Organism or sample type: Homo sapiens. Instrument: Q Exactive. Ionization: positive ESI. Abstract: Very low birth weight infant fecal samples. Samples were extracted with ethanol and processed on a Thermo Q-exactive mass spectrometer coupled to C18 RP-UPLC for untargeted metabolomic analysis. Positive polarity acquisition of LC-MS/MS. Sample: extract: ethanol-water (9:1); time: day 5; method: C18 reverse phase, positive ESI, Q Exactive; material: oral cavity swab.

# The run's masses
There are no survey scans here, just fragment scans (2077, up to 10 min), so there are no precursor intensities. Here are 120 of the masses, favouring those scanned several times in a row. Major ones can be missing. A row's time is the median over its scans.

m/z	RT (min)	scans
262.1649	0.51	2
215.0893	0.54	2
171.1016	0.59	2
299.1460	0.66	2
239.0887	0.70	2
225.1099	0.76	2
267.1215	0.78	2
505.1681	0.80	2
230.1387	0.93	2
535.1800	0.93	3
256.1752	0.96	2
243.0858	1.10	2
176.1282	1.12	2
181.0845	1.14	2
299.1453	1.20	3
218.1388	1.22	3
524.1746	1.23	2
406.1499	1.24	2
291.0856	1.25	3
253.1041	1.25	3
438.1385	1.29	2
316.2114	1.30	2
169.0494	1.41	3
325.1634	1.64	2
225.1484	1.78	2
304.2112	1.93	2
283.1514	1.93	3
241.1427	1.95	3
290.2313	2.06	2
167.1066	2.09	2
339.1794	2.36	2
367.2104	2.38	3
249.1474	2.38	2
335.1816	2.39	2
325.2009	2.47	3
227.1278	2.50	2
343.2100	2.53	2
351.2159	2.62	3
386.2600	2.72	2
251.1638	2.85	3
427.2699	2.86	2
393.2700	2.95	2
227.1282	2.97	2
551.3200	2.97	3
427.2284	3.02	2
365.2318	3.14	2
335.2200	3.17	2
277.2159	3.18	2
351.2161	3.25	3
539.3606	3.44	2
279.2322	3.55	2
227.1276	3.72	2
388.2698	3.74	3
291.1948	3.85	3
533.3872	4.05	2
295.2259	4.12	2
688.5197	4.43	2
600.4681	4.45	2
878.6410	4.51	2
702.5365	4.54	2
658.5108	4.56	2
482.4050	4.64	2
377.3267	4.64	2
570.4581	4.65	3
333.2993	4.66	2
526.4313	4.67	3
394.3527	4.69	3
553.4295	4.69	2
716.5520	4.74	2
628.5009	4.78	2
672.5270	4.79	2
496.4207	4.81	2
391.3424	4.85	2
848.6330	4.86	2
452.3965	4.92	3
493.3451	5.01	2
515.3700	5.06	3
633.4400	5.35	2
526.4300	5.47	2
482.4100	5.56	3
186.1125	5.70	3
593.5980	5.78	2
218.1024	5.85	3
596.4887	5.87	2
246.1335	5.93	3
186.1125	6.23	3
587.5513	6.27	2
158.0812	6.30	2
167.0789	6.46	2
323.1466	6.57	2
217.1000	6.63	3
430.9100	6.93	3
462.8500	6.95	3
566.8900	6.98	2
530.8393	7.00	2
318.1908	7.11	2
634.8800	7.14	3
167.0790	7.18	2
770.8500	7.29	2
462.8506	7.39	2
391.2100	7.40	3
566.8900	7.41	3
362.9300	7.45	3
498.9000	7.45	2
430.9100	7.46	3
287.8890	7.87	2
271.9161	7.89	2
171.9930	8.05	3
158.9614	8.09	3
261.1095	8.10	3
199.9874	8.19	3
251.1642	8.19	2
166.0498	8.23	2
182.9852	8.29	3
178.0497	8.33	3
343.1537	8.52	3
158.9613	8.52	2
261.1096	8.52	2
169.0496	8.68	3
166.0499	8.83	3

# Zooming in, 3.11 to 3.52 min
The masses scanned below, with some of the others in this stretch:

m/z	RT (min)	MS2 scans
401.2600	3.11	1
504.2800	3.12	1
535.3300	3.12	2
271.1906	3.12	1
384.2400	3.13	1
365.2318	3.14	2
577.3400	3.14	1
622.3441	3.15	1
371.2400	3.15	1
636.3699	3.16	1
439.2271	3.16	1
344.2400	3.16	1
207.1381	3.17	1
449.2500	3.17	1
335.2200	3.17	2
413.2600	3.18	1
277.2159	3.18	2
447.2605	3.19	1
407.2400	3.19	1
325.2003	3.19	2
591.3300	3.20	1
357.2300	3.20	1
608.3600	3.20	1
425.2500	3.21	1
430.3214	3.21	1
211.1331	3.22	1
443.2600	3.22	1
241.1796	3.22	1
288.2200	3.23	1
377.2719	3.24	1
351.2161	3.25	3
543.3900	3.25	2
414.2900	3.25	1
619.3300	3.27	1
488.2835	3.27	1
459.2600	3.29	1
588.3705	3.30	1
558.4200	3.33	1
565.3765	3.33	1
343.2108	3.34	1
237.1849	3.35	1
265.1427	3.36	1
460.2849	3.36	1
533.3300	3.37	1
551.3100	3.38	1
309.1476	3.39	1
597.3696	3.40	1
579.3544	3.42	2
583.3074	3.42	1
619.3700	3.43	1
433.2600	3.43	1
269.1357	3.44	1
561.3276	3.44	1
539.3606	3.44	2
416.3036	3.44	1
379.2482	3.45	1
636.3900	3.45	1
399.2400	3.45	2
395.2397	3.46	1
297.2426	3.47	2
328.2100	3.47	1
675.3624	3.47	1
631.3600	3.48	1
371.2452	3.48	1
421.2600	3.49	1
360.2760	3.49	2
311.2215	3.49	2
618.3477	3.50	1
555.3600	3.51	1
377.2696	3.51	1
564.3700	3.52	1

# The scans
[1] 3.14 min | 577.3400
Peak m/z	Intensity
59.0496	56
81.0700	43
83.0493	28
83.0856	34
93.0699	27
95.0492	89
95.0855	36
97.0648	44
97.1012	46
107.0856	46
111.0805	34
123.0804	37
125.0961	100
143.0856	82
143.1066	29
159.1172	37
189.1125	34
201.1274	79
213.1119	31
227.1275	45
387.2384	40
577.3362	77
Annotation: Tentative composition C32H49O9+. This scan alone may not settle the call. Estimated probability 0.90.

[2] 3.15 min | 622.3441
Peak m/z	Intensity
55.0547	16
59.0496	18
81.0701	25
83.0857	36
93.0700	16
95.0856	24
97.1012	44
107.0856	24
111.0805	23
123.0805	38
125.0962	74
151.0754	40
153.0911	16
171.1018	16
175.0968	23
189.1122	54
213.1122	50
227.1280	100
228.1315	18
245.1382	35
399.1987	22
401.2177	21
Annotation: Small ions: 107.0856 C8H11+, 97.1012 C7H13+, 95.0856 C7H11+, 83.0857 C6H11+, 81.0701 C6H9+. No confident formula. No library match.

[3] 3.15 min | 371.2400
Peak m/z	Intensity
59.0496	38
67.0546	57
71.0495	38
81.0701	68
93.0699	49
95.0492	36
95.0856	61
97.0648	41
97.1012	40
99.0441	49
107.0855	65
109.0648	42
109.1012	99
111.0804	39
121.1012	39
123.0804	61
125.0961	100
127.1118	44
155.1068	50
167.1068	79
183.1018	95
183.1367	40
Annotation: Peaks explained: 183.1018 C10H15O3+, 167.1068 C10H15O2+, 109.1012 C8H13+. Tentative composition C20H35O6+. Estimated probability 0.70.

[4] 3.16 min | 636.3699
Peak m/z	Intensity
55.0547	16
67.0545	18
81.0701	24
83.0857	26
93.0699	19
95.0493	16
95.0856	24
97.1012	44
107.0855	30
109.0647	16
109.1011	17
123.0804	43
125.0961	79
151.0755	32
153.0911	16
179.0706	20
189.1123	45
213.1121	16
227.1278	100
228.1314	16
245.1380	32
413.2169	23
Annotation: Small ions: 107.0855 C8H11+, 97.1012 C7H13+, 95.0856 C7H11+, 83.0857 C6H11+, 81.0701 C6H9+. Ranked ion formulas (unconfirmed): C29H54N3O12+ 0.14. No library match.

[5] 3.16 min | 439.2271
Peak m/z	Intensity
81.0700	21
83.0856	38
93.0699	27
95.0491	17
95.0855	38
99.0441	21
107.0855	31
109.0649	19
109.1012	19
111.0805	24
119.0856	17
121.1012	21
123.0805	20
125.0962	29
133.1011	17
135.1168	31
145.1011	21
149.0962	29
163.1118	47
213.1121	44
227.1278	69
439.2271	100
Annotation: Small ions: 163.1118 C11H15O+, 135.1168 C10H15+, 107.0855 C8H11+, 95.0855 C7H11+, 83.0856 C6H11+. Ranked ion formulas (unconfirmed): C22H35N2O5S+ 0.14. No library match.

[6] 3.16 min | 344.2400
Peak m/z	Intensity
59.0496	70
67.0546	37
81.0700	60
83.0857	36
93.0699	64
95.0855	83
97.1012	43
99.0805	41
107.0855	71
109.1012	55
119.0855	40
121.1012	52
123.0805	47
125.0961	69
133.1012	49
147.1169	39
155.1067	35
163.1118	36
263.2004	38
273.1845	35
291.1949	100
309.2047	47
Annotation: Small ions: 107.0855 C8H11+, 95.0855 C7H11+, 93.0699 C7H9+, 81.0700 C6H9+, 59.0496 C3H7O+. No confident formula. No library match.

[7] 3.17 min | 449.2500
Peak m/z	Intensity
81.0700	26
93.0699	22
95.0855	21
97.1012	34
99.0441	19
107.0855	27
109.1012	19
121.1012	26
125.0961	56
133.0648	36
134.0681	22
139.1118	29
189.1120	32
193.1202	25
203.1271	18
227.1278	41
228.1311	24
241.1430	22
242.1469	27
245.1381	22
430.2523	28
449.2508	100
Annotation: Ion C23H38NaO7+, likely [M+Na]+ of C23H38O7; structure open. This scan alone may not settle the call. Estimated probability 0.71.

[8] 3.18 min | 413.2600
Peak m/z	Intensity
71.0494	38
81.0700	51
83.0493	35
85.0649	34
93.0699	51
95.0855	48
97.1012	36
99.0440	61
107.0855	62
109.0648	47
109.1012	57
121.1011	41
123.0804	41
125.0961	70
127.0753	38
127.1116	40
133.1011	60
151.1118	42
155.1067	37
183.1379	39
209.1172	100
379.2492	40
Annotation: Small ions: 109.1012 C8H13+, 107.0855 C8H11+, 99.0440 C5H7O2+, 93.0699 C7H9+, 81.0700 C6H9+. No confident formula. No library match.

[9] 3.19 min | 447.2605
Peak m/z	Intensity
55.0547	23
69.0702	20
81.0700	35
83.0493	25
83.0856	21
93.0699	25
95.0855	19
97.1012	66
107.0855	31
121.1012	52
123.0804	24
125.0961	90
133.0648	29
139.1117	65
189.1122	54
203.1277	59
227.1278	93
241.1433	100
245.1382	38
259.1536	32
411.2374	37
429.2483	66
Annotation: Assigned product ions: 429.2483 C22H37O8+, 241.1433 C13H21O4+, 227.1278 C12H19O4+, 97.1012 C7H13+. Tentative composition C22H39O9+.

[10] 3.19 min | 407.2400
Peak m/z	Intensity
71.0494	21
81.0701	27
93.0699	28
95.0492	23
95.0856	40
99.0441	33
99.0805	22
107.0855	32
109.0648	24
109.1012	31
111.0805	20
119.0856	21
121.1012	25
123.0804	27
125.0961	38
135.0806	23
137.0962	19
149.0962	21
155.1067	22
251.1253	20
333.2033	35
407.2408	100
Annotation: Tentative composition C21H36NaO6+. This ion alone may not settle the call. Estimated probability 0.68.

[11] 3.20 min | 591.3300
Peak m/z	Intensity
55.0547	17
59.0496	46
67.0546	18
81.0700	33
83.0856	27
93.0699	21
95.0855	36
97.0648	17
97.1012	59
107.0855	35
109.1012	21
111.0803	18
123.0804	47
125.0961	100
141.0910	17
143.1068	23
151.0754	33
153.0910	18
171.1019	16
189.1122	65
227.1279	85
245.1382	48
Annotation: Small ions: 107.0855 C8H11+, 97.1012 C7H13+, 95.0855 C7H11+, 81.0700 C6H9+, 59.0496 C3H7O+. Ranked ion formulas (unconfirmed): C36H47O7+ 0.48. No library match.

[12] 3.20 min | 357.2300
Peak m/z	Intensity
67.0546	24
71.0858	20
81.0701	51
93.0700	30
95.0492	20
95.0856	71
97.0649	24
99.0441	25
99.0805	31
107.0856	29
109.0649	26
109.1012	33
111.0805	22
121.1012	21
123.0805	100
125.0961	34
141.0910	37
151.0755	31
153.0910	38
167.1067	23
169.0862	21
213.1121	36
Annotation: Small ions: 109.1012 C8H13+, 99.0805 C6H11O+, 95.0856 C7H11+, 93.0700 C7H9+, 81.0701 C6H9+. No confident formula. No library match.

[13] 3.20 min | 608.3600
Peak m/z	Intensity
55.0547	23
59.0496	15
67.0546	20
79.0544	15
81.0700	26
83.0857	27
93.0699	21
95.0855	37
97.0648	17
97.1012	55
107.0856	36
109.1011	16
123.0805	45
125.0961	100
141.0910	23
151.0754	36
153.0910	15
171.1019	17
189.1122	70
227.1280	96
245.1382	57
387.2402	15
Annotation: Fragment formulas: 245.1382 C12H21O5+, 227.1280 C12H19O4+, 189.1122 C9H17O4+. Tentative composition C29H54NO12+.

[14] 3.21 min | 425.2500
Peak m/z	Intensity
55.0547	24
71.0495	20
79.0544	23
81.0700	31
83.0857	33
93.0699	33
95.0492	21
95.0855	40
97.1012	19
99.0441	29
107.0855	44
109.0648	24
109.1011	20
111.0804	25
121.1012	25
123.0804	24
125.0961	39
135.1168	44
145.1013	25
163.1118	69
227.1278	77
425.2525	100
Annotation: Assigned ions: 227.1278 C12H19O4+, 163.1118 C11H15O+, 135.1168 C10H15+. Ion C23H37O7+, likely [M+H]+ of C23H36O7; structure open. Estimated probability 0.74.

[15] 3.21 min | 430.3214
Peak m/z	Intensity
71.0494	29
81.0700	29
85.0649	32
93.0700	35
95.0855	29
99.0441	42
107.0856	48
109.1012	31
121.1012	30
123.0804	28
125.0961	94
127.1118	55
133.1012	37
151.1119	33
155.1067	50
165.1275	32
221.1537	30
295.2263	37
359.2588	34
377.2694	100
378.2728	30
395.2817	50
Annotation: Small ions: 155.1067 C9H15O2+, 127.1118 C8H15O+, 107.0856 C8H11+, 99.0441 C5H7O2+, 93.0700 C7H9+. No confident formula. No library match.

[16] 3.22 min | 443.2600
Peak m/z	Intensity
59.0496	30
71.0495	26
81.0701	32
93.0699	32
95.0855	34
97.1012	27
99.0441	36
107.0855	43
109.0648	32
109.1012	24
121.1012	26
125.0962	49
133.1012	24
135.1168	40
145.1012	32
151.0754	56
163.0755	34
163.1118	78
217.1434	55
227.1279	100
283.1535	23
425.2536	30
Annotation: Tentative composition C21H40NaO8+. This ion alone may not settle the call. Estimated probability 0.57.

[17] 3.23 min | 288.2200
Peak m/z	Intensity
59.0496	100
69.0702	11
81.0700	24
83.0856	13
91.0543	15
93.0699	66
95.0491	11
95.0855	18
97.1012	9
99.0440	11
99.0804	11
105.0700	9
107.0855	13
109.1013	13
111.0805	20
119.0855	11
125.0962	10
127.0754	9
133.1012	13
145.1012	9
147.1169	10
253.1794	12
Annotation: Small ions: 109.1013 C8H13+, 95.0855 C7H11+, 83.0856 C6H11+, 81.0700 C6H9+, 59.0496 C3H7O+. No confident formula. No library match.

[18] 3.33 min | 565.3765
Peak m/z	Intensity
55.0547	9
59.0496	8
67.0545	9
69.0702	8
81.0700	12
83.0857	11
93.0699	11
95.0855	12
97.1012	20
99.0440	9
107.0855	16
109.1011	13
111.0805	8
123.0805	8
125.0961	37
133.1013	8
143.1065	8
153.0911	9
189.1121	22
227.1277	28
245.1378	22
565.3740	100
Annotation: Small ions: 109.1011 C8H13+, 107.0855 C8H11+, 97.1012 C7H13+, 95.0855 C7H11+, 81.0700 C6H9+. No confident formula. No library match.

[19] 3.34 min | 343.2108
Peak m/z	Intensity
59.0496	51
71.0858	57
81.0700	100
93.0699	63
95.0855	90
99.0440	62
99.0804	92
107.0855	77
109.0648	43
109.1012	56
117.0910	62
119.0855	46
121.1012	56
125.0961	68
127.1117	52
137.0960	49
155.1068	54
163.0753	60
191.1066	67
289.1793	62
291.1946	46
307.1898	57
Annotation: Mass differences fit 2 H2O to 307.1898, 3 H2O to 289.1793. Fragment formulas: 99.0804 C6H11O+, 81.0700 C6H9+. Tentative composition C18H31O6+. Estimated probability 0.65.

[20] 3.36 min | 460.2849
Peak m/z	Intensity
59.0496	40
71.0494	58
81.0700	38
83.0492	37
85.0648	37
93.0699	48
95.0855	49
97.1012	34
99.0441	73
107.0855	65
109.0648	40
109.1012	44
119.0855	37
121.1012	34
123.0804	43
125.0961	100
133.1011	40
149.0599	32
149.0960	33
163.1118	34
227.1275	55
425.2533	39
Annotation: Ranked ion formulas (unconfirmed): C30H38NO3+ 0.63. The first would be C30H37NO3 as [M+H]+. Assuming C30H38NO3+: peaks explained: 109.1012 C8H13+, 107.0855 C8H11+, 99.0441 C5H7O2+, 95.0855 C7H11+, 93.0699 C7H9+, 71.0494 C4H7O+. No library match.

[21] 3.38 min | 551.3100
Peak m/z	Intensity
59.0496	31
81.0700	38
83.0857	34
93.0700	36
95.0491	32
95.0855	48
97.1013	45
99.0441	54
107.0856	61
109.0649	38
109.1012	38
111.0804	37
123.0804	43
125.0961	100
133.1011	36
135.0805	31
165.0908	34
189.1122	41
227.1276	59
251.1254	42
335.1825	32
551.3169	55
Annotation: Small ions: 109.0649 C7H9O+, 107.0856 C8H11+, 99.0441 C5H7O2+, 97.1013 C7H13+, 95.0855 C7H11+. Ranked ion formulas (unconfirmed): C28H49NaO7P+ 0.08. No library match.

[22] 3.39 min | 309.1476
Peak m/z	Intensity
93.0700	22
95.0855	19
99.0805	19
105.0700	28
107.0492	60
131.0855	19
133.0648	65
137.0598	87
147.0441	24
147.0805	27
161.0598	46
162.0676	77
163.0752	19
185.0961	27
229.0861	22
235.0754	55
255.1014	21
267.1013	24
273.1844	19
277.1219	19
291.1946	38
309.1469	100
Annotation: Mass differences fit CH4O to 277.1219, C3H6 to 267.1013. Fragment formulas: 235.0754 C16H11O2+, 161.0598 C10H9O2+, 137.0598 C8H9O2+, 133.0648 C9H9O+, 107.0492 C7H7O+, 105.0700 C8H9+. Tentative composition C20H21O3+. Estimated probability 0.81.
Structure candidates for C20H22O4 [M+H-H2O]+, most likely first:
- Galeon, COc1cc2ccc1Oc1cc(ccc1O)CCC(=O)CCCC2 0.11
- not listed 0.89

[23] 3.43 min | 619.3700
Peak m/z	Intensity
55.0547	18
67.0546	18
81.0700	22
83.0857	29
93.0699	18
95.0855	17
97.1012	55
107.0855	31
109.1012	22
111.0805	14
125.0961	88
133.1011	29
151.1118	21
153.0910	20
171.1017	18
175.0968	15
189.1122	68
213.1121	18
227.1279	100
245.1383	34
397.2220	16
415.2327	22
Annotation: Tentative composition C31H55O12+. This ion alone may not settle the call. Estimated probability 0.77.

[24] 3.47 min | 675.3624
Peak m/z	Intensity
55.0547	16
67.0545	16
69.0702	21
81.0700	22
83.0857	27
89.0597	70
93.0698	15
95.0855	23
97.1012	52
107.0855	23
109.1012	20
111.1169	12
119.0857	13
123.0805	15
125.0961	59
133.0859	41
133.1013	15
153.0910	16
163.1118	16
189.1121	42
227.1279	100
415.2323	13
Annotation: Tentative composition C33H55O14+. This scan alone may not settle the call. Estimated probability 0.87.

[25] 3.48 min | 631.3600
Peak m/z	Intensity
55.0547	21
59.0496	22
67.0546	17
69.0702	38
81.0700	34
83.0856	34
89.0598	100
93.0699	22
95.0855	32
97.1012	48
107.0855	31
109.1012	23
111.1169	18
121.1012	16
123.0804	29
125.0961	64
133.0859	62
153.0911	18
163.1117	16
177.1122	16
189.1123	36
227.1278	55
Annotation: Small ions: 97.1012 C7H13+, 89.0598 C4H9O2+, 83.0856 C6H11+, 81.0700 C6H9+, 69.0702 C5H9+. Possible markers: 89.0598 (polyethylene glycol unit). Ranked ion formulas (unconfirmed): C32H56O10P+ 0.25. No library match.

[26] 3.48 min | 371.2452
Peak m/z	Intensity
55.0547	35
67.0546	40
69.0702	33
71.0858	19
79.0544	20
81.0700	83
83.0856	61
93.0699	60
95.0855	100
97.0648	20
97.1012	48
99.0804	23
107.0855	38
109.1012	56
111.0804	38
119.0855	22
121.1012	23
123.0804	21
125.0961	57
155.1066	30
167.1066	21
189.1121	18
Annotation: Small ions: 109.1012 C8H13+, 95.0855 C7H11+, 93.0699 C7H9+, 83.0856 C6H11+, 81.0700 C6H9+. No confident formula. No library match.

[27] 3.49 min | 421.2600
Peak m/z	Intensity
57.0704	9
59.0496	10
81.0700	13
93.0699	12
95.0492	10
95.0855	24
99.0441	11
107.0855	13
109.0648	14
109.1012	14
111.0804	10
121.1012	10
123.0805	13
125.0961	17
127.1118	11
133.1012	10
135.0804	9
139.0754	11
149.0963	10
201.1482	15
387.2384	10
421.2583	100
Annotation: Tentative composition C24H37O6+. This scan alone may not settle the call. Estimated probability 0.90.

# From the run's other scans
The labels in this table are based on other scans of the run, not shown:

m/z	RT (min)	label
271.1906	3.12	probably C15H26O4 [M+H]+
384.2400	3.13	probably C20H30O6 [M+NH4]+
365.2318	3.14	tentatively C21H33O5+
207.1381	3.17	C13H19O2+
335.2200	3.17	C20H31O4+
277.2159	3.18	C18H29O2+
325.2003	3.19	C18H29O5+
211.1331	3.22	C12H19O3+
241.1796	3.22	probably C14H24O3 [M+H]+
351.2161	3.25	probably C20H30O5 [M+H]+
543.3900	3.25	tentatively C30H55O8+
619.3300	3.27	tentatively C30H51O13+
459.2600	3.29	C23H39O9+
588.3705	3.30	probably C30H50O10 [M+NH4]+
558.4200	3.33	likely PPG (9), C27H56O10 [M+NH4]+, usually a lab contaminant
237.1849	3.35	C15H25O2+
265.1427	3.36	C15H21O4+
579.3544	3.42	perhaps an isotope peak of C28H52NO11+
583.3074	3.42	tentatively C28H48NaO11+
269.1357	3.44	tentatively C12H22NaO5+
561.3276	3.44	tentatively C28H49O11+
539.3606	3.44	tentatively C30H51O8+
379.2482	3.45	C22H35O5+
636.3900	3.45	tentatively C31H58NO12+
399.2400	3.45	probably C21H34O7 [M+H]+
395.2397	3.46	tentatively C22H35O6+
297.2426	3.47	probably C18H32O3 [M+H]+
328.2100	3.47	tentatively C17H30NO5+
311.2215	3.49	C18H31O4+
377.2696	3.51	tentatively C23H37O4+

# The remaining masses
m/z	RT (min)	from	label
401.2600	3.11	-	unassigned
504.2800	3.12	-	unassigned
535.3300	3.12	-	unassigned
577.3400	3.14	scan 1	tentatively C32H49O9+
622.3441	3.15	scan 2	unassigned
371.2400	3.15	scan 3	tentatively C20H35O6+
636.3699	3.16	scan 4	unassigned
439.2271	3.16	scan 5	unassigned
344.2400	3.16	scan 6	unassigned
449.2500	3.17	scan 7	probably C23H38O7 [M+Na]+
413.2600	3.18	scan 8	unassigned
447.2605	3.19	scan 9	tentatively C22H39O9+
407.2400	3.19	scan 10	tentatively C21H36NaO6+
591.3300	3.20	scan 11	unassigned
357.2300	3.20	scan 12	unassigned
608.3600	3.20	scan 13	tentatively C29H54NO12+
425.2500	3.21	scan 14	probably C23H36O7 [M+H]+
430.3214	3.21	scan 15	unassigned
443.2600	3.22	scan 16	tentatively C21H40NaO8+
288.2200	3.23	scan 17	unassigned
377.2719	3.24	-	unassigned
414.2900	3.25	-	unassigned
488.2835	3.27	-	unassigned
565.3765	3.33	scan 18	unassigned
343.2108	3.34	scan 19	tentatively C18H31O6+
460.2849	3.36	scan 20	unassigned
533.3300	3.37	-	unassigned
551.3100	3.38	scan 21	unassigned
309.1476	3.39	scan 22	tentatively C20H21O3+
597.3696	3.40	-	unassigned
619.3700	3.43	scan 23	tentatively C31H55O12+
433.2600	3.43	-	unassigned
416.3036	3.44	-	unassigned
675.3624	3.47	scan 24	tentatively C33H55O14+
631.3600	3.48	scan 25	unassigned
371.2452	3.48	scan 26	unassigned
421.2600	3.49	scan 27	tentatively C24H37O6+
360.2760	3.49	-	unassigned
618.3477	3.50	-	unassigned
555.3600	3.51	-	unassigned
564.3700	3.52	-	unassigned